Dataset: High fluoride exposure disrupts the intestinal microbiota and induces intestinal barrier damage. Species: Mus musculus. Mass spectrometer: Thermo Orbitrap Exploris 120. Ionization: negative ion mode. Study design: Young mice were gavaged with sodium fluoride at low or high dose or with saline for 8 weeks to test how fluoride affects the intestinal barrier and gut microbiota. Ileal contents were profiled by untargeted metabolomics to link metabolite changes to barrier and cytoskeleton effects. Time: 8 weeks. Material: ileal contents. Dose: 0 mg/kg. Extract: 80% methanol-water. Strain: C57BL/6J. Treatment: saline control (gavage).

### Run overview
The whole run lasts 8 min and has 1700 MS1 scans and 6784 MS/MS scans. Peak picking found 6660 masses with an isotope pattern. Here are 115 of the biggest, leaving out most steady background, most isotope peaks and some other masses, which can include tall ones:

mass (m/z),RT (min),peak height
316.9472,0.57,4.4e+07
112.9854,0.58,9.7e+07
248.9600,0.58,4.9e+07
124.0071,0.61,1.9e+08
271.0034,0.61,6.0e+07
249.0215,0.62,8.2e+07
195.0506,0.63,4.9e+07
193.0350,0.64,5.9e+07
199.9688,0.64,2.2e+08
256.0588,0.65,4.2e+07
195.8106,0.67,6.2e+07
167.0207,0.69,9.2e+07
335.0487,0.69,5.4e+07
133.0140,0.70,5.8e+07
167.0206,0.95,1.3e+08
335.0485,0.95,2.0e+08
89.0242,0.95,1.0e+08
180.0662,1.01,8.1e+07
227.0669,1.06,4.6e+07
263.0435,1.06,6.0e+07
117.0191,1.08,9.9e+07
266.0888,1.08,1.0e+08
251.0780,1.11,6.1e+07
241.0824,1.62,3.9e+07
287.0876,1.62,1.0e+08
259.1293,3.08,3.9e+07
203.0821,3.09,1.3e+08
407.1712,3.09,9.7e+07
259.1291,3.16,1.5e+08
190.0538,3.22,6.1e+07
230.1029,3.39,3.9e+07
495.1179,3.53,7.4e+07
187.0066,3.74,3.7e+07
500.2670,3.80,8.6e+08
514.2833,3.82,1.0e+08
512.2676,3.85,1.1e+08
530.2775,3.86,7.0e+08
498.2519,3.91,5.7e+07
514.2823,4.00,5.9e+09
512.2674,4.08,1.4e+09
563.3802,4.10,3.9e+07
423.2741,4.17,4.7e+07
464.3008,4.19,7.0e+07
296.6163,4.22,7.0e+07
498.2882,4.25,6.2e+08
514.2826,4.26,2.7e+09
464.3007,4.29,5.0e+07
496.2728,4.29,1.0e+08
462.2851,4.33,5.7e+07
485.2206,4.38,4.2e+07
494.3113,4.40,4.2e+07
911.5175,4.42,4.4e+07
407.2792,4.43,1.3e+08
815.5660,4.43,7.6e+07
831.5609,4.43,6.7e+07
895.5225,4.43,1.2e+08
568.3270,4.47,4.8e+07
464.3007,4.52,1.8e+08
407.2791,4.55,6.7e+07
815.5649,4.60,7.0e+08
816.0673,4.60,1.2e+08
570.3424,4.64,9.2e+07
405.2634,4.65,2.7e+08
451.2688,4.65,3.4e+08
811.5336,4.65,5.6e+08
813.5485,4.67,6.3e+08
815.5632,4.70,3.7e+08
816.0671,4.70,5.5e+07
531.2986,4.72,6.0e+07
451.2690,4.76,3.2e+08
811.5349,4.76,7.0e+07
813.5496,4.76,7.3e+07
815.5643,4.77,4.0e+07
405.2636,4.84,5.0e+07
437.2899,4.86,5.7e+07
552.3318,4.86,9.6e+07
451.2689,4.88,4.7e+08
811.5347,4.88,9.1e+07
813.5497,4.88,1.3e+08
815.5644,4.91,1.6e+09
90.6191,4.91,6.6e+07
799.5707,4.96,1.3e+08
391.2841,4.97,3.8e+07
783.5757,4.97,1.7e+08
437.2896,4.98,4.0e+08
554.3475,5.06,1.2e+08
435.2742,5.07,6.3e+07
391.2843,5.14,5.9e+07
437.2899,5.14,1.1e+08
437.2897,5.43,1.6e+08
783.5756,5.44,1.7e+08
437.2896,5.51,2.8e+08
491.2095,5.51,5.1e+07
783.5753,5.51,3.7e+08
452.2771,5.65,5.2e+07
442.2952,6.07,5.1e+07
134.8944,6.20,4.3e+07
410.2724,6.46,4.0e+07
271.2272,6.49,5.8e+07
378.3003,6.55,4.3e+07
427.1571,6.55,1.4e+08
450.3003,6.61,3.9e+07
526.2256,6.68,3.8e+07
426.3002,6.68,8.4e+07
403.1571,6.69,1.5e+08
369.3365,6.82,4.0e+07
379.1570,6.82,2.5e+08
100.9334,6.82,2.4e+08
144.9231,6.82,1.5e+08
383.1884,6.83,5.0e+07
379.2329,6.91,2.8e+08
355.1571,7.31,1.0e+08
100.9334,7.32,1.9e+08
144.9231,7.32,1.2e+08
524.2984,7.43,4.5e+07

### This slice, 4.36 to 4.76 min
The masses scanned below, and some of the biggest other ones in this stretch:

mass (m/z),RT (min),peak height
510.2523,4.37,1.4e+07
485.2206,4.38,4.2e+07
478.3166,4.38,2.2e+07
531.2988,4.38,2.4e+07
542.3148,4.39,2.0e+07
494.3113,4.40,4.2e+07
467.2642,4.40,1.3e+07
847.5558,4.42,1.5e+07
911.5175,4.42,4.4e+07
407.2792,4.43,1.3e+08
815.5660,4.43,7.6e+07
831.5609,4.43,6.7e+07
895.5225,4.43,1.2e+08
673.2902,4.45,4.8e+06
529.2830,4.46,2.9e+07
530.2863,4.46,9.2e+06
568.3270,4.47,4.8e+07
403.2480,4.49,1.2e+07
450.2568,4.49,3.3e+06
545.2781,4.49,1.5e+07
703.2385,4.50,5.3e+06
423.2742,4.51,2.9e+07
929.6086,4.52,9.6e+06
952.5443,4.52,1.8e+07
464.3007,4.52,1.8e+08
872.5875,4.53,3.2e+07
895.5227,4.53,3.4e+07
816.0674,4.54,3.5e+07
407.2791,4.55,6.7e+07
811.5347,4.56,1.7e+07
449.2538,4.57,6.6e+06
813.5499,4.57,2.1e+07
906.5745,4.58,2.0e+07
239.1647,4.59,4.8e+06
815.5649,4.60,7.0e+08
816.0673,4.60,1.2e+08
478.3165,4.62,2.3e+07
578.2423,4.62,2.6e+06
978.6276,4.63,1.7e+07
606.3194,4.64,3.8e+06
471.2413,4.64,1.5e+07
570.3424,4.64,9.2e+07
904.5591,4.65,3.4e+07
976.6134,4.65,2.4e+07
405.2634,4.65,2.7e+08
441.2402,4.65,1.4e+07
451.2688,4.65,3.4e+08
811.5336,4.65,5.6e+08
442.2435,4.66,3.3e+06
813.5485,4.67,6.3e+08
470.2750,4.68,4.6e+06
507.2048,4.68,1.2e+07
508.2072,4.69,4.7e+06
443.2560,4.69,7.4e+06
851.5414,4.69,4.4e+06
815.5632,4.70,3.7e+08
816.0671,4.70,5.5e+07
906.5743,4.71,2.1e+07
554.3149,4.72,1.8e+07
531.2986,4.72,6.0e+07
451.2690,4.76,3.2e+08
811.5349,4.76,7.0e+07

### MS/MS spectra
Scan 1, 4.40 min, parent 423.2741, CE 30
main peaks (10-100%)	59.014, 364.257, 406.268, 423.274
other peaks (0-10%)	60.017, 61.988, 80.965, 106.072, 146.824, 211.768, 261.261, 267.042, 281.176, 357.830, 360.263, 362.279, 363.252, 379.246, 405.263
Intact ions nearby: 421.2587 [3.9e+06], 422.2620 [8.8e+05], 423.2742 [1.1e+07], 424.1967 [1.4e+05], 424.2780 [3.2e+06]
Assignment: The ion is C24H39O6-. A better scan would help confirm this.

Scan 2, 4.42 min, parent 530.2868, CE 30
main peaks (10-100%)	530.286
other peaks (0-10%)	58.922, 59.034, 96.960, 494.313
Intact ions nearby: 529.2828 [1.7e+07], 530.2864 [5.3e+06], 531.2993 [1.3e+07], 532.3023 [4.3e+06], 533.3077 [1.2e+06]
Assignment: Ion formula probably C27H45ClNO7-. This ion alone may not settle the call.

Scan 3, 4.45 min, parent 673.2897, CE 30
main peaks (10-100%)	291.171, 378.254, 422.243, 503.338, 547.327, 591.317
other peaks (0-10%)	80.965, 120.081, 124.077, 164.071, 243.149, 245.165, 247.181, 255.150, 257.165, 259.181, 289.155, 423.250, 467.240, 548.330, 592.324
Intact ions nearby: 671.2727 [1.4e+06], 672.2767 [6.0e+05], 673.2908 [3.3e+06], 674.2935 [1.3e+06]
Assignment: Tentative formulas, best first: C33H45N4O9S-, score 0.14.

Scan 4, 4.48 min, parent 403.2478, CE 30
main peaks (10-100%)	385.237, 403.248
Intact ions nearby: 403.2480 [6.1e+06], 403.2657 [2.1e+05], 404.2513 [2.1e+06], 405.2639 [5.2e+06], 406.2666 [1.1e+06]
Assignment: Ion C24H35O5-, likely [M-H]- of C24H36O5; structure open. Estimated probability 0.96.

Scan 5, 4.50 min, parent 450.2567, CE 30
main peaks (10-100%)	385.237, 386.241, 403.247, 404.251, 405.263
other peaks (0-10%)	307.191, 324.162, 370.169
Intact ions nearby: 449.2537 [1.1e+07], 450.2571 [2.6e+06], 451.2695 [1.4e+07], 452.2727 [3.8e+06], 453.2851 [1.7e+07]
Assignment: The ion is C25H37O7-. The selected precursor is its M+1 isotope peak. Estimated probability 0.96.

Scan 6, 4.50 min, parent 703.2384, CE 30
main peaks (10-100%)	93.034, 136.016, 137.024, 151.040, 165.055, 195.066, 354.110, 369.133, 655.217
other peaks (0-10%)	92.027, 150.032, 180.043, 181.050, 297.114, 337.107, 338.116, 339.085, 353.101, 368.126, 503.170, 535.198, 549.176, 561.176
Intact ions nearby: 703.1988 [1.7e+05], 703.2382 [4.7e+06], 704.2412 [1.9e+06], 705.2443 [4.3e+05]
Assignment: Tentative formulas, best first: C38H39O13-, score 0.87. If right, neutral C38H40O13, [M-H]-. Assuming C38H39O13-: peaks explained: 369.133 C21H21O6-, 165.055 C9H9O3-, 137.024 C7H5O3-.

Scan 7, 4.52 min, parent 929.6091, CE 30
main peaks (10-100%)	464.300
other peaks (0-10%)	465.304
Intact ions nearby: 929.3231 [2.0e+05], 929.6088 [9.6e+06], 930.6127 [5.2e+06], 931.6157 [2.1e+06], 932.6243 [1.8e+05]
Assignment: The ion is C52H85N2O12-. Estimated probability 0.94. Class: Steroids and steroid derivatives. This ion alone may not settle the call.

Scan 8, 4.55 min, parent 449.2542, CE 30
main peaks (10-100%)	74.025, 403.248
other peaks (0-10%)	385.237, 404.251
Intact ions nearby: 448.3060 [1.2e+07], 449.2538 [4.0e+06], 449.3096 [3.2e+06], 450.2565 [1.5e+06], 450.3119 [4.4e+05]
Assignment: The ion is C25H37O7-. Estimated probability 0.98. Class: Steroids and steroid derivatives.

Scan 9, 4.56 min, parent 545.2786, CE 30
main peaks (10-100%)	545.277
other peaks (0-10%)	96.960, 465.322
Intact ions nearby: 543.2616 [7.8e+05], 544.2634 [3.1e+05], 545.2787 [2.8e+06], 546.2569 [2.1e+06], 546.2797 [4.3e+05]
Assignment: Fragment formulas: 465.322 C27H45O6-, 96.960 HO4S-. The ion is C27H45O9S-. Estimated probability 0.98. Class: Steroids and steroid derivatives.

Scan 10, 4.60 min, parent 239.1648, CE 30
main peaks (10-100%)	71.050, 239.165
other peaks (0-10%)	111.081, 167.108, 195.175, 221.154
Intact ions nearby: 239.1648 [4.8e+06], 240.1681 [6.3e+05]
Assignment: Assigned ions: 221.154 C14H21O2-, 195.175 C13H23O-, 71.050 C4H7O-. The ion is C14H23O3-. Estimated probability 1.00.

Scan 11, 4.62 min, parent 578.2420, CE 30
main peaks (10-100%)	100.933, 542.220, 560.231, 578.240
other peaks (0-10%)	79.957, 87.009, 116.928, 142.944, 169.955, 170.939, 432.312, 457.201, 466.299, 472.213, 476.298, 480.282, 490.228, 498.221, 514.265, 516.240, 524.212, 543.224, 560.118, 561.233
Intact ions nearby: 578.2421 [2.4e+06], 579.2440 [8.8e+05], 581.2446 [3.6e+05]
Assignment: Neutral losses: H2O to 560.231, 2 H2O to 542.220.

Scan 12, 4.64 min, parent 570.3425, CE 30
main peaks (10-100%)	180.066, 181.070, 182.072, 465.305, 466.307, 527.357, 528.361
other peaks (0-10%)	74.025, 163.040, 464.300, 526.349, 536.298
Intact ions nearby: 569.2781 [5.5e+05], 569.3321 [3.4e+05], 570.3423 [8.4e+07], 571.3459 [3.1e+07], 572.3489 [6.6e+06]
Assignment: Tyr-CA, CC(CCC(=O)NC(Cc1ccc(O)cc1)C(=O)O)C1CCC2C3C(O)CC4CC(O)CCC4(C)C3CC(O)C12C or a close isomer (C33H49NO7, [M-H]-).

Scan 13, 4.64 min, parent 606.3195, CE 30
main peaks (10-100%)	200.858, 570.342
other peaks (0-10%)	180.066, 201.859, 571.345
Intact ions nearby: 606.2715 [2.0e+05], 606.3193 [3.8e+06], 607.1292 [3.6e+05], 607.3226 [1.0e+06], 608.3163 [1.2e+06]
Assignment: Elutes with scan 12, and the two masses fit one molecule, C33H49NO7, as [M-H]- there and [M+Cl]- here. Likely Tyr-CA, CC(CCC(=O)NC(Cc1ccc(O)cc1)C(=O)O)C1CCC2C3C(O)CC4CC(O)CCC4(C)C3CC(O)C12C or a close isomer (C33H49NO7, [M+Cl]-). Estimated probability 0.90. Class: Steroids and steroid derivatives. This ion alone may not settle the call.

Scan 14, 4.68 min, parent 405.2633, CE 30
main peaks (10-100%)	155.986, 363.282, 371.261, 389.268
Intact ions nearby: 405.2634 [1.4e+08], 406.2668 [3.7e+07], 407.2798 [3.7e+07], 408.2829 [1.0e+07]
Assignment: The ion is C24H37O5-. A better scan would help confirm this.

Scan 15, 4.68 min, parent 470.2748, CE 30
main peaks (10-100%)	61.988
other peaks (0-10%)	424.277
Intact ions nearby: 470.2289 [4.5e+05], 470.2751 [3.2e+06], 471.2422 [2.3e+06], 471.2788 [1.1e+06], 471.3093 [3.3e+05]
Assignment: Ion formula probably C24H40NO8-. A better scan would help confirm this. Estimated probability 0.79.

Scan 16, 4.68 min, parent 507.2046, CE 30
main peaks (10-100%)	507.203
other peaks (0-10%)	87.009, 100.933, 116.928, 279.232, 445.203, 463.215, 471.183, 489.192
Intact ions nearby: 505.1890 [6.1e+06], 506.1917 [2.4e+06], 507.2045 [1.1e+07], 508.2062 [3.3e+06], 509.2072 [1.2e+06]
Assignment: Neutral losses: 2 H2O to 471.183, CO2 to 463.215.

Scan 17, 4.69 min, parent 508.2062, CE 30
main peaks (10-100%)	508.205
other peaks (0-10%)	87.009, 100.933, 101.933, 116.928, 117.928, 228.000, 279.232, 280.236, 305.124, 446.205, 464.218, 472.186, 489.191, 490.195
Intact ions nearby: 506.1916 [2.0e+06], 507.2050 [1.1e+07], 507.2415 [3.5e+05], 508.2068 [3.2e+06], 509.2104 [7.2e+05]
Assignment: Neutral losses: H2O to 490.195, 2 H2O to 472.186.

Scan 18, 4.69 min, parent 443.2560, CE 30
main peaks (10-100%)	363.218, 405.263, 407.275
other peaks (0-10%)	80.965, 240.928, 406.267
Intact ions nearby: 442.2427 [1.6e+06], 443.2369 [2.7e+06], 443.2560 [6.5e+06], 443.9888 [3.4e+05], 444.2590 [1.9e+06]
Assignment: The ion is C24H40ClO5-. A better scan would help confirm this. Some main peaks are unassigned, so the spectrum may be mixed.

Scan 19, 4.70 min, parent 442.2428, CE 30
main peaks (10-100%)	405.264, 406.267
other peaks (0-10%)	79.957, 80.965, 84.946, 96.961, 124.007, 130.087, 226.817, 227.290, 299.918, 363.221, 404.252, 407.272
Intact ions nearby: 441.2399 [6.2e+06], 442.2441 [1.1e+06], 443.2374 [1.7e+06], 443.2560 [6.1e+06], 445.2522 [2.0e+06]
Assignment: Ion formula probably C24H38ClO5-. The selected precursor is its M+1 isotope peak.

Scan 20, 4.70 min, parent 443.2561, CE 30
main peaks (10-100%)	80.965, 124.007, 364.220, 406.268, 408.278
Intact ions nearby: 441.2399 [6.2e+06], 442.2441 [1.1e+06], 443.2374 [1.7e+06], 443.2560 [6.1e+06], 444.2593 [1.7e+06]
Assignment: The ion is C24H40ClO5-. This ion alone may not settle the call. Some main peaks are unassigned, so the spectrum may be mixed.

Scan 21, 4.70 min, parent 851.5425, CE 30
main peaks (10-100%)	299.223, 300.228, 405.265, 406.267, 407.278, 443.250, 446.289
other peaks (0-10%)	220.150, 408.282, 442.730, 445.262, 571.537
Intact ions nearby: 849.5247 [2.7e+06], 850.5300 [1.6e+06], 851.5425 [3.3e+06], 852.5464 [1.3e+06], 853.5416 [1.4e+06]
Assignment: The ion is C48H80ClO10-. This ion alone may not settle the call. Estimated probability 0.96.

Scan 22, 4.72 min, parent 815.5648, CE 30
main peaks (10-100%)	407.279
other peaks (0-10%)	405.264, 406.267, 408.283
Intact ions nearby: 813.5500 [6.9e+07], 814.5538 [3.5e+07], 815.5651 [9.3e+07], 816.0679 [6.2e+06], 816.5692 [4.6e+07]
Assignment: Appears at about the same time as scan 18, and the two masses fit one molecule, C24H40O5, as [M+Cl]- there and [2M-H]- here. The ion is then C48H79O10-.

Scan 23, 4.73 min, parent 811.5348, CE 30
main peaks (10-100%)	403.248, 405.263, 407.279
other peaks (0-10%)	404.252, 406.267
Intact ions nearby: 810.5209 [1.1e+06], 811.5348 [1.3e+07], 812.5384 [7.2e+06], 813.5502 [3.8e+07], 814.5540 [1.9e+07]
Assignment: Peaks explained: 407.279 C24H39O5-, 405.263 C24H37O5-, 403.248 C24H35O5-. Ion formula probably C48H75O10-. Estimated probability 0.89. Class: Steroids and steroid derivatives.

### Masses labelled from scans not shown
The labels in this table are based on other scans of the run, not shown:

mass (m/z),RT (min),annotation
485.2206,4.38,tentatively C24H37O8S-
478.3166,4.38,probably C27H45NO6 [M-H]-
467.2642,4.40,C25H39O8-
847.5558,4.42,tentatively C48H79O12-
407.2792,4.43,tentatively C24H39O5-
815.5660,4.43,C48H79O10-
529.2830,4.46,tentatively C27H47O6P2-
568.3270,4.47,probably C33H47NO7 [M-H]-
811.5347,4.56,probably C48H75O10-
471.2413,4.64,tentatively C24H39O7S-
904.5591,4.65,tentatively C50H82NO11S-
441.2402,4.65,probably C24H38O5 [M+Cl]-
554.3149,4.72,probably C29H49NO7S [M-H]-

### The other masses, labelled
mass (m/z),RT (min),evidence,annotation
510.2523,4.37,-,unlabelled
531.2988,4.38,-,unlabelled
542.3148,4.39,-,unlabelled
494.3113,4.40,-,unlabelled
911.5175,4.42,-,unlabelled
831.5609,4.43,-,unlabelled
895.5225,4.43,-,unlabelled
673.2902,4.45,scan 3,unlabelled
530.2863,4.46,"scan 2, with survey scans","probably an isotope peak of 529.2830, and not the ion that its scan alone suggests"
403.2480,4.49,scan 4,probably C24H36O5 [M-H]-
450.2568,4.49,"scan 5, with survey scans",probably an isotope peak of 449.2536
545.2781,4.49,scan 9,C27H45O9S-
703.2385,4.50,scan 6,unlabelled
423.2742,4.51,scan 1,probably C24H39O6-
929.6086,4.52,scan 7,probably C52H85N2O12-
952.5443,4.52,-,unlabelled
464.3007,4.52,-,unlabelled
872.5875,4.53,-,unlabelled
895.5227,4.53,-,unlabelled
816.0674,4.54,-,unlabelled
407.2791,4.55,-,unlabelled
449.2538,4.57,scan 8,C25H37O7-
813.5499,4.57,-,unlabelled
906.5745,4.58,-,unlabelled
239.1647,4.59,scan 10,C14H23O3-
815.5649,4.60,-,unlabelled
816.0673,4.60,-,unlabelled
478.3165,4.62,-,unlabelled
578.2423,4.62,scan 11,unlabelled
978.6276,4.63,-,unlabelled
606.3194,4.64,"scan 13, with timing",probably [M+Cl]- of the molecule that gives 570.3424 (likely Tyr-CA or an isomer)
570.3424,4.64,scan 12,"likely Tyr-CA or an isomer, C33H49NO7 [M-H]-"
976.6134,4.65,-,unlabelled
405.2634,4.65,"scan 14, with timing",probably [M-H]- of the molecule that gives 441.2402 (C24H38O5)
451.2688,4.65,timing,probably [M+HCOO]- of the molecule that gives 441.2402 (C24H38O5)
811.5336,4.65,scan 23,tentatively C48H75O10-
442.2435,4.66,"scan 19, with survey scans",probably an isotope peak of 441.2402
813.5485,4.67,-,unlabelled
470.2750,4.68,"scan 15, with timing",probably [M+NO3]- of the molecule that gives 443.2560 (C24H40O5)
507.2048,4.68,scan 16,unlabelled
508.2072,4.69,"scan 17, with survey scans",probably an isotope peak of 507.2048
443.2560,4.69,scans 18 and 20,"probably C24H40ClO5- (the spectrum may be mixed), which with 470.2750 and 815.5632 fits [M+Cl]- of C24H40O5"
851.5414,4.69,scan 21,probably C48H80ClO10-
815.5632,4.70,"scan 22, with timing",probably [2M-H]- of the molecule that gives 443.2560 (C24H40O5)
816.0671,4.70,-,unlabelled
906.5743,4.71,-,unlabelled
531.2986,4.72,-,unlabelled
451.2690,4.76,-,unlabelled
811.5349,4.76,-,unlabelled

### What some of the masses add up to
- At 4.64 min, 2 masses probably come from one molecule, likely Tyr-CA or an isomer (C33H49NO7): 570.3424 [M-H]- and 606.3194 [M+Cl]-.
- At 4.65 min, 3 masses probably come from one molecule, C24H38O5: 441.2402 [M+Cl]-, 405.2634 [M-H]- and 451.2688 [M+HCOO]-.
- At 4.69 min, 3 masses probably come from one molecule, C24H40O5: 443.2560 [M+Cl]-, 470.2750 [M+NO3]- and 815.5632 [2M-H]-.